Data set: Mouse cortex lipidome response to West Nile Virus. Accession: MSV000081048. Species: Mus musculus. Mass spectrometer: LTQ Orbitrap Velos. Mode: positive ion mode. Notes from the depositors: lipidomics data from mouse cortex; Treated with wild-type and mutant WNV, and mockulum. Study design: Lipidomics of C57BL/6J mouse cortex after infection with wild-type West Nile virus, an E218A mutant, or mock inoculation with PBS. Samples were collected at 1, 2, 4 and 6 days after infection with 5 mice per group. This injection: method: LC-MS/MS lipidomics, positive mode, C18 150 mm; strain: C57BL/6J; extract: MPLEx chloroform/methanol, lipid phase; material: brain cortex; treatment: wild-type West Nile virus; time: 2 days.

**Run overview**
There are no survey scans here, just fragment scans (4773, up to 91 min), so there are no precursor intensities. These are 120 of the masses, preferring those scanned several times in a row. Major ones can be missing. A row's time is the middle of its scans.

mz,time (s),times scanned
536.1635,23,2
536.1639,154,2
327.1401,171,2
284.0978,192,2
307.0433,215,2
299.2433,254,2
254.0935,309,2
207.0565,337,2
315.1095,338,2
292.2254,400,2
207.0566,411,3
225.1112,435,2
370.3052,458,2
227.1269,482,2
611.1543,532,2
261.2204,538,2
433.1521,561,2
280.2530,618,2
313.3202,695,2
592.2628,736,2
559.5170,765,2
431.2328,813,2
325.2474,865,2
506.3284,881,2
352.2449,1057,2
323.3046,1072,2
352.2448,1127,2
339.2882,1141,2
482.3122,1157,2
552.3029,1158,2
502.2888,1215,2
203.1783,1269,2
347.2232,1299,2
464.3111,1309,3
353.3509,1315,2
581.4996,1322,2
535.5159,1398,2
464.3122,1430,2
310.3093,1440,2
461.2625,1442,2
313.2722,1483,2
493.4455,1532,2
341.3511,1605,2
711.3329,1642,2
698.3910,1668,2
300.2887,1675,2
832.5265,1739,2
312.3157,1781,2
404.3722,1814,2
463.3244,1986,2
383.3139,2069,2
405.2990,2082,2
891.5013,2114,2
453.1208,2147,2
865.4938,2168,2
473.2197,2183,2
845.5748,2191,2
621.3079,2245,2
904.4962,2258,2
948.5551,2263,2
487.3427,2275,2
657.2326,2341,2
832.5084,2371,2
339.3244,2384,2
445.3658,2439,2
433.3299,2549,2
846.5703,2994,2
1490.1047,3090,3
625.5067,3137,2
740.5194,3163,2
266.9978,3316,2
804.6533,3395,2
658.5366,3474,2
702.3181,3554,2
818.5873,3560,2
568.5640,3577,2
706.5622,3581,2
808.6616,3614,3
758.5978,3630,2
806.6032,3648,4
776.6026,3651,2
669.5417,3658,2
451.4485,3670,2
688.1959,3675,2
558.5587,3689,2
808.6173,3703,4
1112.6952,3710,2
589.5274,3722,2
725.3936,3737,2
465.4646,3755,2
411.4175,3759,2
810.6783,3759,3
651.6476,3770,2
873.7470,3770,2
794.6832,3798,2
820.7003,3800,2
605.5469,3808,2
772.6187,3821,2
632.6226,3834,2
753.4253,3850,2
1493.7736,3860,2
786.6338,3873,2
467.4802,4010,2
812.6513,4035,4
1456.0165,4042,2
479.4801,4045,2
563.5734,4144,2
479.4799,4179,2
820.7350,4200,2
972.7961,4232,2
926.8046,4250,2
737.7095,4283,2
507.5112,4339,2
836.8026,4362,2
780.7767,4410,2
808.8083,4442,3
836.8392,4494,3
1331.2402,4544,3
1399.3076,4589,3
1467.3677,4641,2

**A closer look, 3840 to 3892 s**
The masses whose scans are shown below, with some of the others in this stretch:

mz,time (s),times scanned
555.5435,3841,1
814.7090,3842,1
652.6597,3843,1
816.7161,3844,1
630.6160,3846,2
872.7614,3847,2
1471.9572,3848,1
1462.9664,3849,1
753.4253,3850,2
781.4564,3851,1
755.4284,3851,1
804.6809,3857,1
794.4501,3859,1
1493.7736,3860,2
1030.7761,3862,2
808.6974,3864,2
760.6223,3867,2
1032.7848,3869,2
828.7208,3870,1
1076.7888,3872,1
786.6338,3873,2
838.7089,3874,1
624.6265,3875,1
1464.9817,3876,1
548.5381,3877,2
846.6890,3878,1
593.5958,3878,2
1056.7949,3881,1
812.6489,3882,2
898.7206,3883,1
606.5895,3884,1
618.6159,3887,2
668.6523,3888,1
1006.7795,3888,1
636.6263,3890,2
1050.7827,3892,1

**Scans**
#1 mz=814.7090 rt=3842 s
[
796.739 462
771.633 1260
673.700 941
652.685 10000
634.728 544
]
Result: Ion formula probably C48H96NO8+. This scan alone may not settle the call.
Assigned peaks: m/z 652.685 C47H88+•

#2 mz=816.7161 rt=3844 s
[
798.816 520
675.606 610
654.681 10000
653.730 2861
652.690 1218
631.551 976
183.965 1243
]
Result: Ion formula probably C48H96NO8+. What was isolated is the M+2 isotope of that ion.

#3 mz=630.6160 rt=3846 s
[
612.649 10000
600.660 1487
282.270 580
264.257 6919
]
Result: The ion is C42H80NO2+. This scan alone may not settle the call. Much of the strong signal is not assigned to this ion.

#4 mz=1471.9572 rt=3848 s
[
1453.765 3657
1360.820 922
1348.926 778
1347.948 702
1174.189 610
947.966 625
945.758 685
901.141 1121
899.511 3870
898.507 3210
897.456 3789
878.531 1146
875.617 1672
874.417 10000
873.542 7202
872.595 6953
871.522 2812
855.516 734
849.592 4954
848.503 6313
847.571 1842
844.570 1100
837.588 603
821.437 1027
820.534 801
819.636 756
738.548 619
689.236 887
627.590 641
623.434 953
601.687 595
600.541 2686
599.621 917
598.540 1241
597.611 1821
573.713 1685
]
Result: Ion formula probably C81H142NaO17P2+. This scan alone may not settle the call. Much of the strong signal is not assigned to this ion.

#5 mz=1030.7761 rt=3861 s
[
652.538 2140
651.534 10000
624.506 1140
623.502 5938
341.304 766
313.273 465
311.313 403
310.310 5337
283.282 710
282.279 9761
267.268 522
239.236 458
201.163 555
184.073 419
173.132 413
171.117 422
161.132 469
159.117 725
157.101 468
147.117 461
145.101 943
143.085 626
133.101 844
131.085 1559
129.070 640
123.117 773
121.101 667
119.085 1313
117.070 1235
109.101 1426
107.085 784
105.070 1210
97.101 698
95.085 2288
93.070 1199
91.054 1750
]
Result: Ion formula probably C61H109NO9P+. This scan alone may not settle the call.
Structure candidates for C61H108NO9P [M+H]+, most likely first: 0.06 CCC=CCC=CCC=CCCCCCCCCCC(=O)OCC(COP(=O)(O)OCCNC(=O)CCCCCCCCCCCCCCC)OC(=O)CCCCCCCCCC=CCC=CCC=CCC; 0.03 CCC=CCC=CCC=CCC=CCC=CCC=CCCCCCCCCCCCCCCCCC(=O)OCC(COP(=O)(O)OCCNC(=O)CCCCCCCCCCCCCCC)OC(=O)CCC; 0.03 CCC=CCC=CCC=CCCCCCCCCCC(=O)OC(COC(=O)CCCCCCC=CCC=CCC=CCCCCC)COP(=O)(O)OCCNC(=O)CCCCCCCCCCCCCCC; 0.88 something else
Assigned peaks: m/z 341.304 C21H41O3+; m/z 313.273 C19H37O3+; m/z 310.310 C20H40NO+; m/z 282.279 C18H36NO+; m/z 267.268 C18H35O+; m/z 239.236 C16H31O+; m/z 201.163 C15H21+; m/z 184.073 C5H15NO4P+; m/z 173.132 C13H17+; m/z 171.117 C13H15+; m/z 161.132 C12H17+; m/z 159.117 C12H15+; m/z 157.101 C12H13+; m/z 147.117 C11H15+; m/z 145.101 C11H13+; m/z 143.085 C11H11+; m/z 133.101 C10H13+; m/z 131.085 C10H11+; m/z 129.070 C10H9+; m/z 123.117 C9H15+; m/z 121.101 C9H13+; m/z 119.085 C9H11+; m/z 117.070 C9H9+; m/z 109.101 C8H13+; m/z 107.085 C8H11+; m/z 105.070 C8H9+; m/z 97.101 C7H13+; m/z 95.085 C7H11+; m/z 93.070 C7H9+; m/z 91.054 C7H7+

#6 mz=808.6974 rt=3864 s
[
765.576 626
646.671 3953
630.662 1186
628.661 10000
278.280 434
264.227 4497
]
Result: The ion is C49H94NO7+. This scan alone may not settle the call.

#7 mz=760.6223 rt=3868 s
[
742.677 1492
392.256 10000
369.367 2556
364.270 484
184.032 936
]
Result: C43H87NO7P+; most likely C43H86NO7P as [M+H]+. No structure assigned. This scan alone may not settle the call.

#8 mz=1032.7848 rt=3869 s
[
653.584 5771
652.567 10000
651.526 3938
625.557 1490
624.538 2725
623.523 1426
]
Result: Ion formula probably C61H109NO9P+. What was isolated is the M+2 isotope of that ion.

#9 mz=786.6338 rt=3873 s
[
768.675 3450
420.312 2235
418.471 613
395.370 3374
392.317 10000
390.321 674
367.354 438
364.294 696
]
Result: Ion formula probably C45H89NO7P+. This scan alone may not settle the call.

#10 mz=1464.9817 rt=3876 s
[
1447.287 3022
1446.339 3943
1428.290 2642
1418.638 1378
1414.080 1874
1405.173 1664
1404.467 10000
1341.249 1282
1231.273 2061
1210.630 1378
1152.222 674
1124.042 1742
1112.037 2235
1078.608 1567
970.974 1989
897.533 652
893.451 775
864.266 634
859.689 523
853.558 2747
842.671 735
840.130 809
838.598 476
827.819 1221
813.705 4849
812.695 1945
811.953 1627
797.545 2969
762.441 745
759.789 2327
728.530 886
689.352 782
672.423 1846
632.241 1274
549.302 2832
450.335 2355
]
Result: Ion formula probably C81H144NO17P2+. Much of the strong signal is not assigned to this ion.

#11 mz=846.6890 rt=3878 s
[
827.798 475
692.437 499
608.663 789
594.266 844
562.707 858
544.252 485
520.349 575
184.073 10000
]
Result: PC 40:0, C48H96NO8P, [M+H]+; phosphatidylcholine by its class-specific fragments.
Assigned peaks: m/z 184.073 C5H15NO4P+

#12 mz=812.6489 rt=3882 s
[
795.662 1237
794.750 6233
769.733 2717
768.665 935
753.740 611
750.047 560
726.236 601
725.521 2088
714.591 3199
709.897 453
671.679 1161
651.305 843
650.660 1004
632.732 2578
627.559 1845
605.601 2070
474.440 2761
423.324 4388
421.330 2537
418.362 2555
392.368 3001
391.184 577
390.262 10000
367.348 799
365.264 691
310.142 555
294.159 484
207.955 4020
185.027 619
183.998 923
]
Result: C47H91NO7P+; most likely C47H90NO7P as [M+H]+. No structure assigned. Class: Glycerophospholipids. This scan alone may not settle the call.
Assigned peaks: m/z 768.665 C46H91NO5P+ loss of CO2; m/z 650.660 C46H84N+; m/z 627.559 C41H73NO3+•; m/z 605.601 C44H77+; m/z 474.440 C32H58O2+•; m/z 421.330 C26H45O4+; m/z 390.262 C23H36NO4+

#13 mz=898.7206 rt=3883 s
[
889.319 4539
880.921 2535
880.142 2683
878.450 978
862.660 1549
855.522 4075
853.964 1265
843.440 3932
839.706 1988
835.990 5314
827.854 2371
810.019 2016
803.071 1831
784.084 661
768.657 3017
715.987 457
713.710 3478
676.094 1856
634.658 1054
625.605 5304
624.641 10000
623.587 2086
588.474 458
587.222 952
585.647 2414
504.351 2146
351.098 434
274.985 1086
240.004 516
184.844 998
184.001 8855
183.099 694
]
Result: Ion formula probably C52H101NO8P+. This scan alone may not settle the call.

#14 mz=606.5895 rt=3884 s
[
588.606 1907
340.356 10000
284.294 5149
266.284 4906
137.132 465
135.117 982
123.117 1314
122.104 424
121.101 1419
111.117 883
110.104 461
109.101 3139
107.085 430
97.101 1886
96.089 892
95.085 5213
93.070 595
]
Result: Fragments with one fitting formula: 135.117 C10H15+, 123.117 C9H15+, 121.101 C9H13+, 111.117 C8H15+, 109.101 C8H13+, 97.101 C7H13+, 95.085 C7H11+, 93.070 C7H9+.

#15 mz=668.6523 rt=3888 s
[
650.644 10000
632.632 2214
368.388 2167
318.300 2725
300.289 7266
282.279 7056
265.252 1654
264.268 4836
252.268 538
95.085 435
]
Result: Probably Cer 42:0;O3, C42H85NO4, as [M+H]+.
Assigned peaks: m/z 650.644 C42H84NO3+ loss of H2O; m/z 632.632 C42H82NO2+ loss of 2 H2O; m/z 368.388 C24H50NO+; m/z 318.300 C18H40NO3+; m/z 300.289 C18H38NO2+; m/z 282.279 C18H36NO+; m/z 265.252 C18H33O+; m/z 264.268 C18H34N+; m/z 252.268 C17H34N+; m/z 95.085 C7H11+

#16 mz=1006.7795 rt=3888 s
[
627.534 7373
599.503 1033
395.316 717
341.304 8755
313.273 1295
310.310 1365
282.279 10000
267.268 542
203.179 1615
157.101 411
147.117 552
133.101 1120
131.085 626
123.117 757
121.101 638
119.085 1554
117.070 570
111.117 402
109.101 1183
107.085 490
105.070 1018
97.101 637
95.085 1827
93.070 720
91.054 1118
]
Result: Ion formula probably C59H109NO9P+.
Structure candidates for C59H108NO9P [M+H]+, most likely first: 0.25 CCCCCC=CCC=CCC=CCC=CCCCC(=O)OC(COC(=O)CCCCCCCCCCCCCCCCC)COP(=O)(O)OCCNC(=O)CCCCCCCCCCCCCCC; 0.20 CCCCCC=CCC=CCC=CCC=CCCCC(=O)OCC(COP(=O)(O)OCCNC(=O)CCCCCCCCCCCCCCC)OC(=O)CCCCCCCCCCCCCCCCC; 0.55 something else
Assigned peaks: m/z 627.534 C41H71O4+; m/z 599.503 C39H67O4+; m/z 395.316 C24H43O4+; m/z 341.304 C21H41O3+; m/z 313.273 C19H37O3+; m/z 310.310 C20H40NO+; m/z 282.279 C18H36NO+; m/z 267.268 C18H35O+; m/z 203.179 C15H23+; m/z 157.101 C12H13+; m/z 147.117 C11H15+; m/z 133.101 C10H13+; m/z 131.085 C10H11+; m/z 123.117 C9H15+; m/z 121.101 C9H13+; m/z 119.085 C9H11+; m/z 117.070 C9H9+; m/z 111.117 C8H15+; m/z 109.101 C8H13+; m/z 107.085 C8H11+; m/z 105.070 C8H9+; m/z 97.101 C7H13+; m/z 95.085 C7H11+; m/z 93.070 C7H9+; m/z 91.054 C7H7+

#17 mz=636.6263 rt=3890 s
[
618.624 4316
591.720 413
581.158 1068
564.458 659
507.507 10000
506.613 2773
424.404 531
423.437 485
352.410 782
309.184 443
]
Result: Ion formula probably C41H82NO3+. Much of the strong signal is not assigned to this ion.

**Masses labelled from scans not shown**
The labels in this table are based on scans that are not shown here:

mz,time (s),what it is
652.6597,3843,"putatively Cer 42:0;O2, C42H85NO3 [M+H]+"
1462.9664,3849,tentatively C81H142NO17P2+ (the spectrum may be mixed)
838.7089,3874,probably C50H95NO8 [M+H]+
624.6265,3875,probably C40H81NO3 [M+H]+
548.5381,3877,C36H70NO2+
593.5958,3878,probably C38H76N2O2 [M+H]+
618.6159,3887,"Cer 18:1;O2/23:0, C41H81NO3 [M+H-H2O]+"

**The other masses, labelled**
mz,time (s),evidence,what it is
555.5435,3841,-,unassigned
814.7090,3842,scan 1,tentatively C48H96NO8+
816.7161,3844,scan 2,perhaps an isotope peak of C48H96NO8+
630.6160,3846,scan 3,probably C42H80NO2+ (the spectrum may be mixed)
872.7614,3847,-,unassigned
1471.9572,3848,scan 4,tentatively C81H142NaO17P2+ (the spectrum may be mixed)
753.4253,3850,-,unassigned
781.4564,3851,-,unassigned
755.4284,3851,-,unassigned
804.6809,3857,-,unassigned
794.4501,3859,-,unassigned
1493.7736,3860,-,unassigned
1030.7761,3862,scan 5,tentatively C61H109NO9P+
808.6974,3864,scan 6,probably C49H94NO7+
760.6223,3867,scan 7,probably C43H86NO7P [M+H]+
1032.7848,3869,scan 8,perhaps an isotope peak of C61H109NO9P+
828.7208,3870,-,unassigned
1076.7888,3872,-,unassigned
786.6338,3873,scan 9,tentatively C45H89NO7P+
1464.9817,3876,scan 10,tentatively C81H144NO17P2+ (the spectrum may be mixed)
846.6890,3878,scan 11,"PC 40:0, C48H96NO8P [M+H]+"
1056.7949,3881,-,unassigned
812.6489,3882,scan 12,probably C47H90NO7P [M+H]+
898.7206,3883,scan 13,tentatively C52H101NO8P+
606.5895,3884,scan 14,unassigned
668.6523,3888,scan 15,"likely Cer 42:0;O3, C42H85NO4 [M+H]+"
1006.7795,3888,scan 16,tentatively C59H109NO9P+
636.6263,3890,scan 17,tentatively C41H82NO3+ (the spectrum may be mixed)
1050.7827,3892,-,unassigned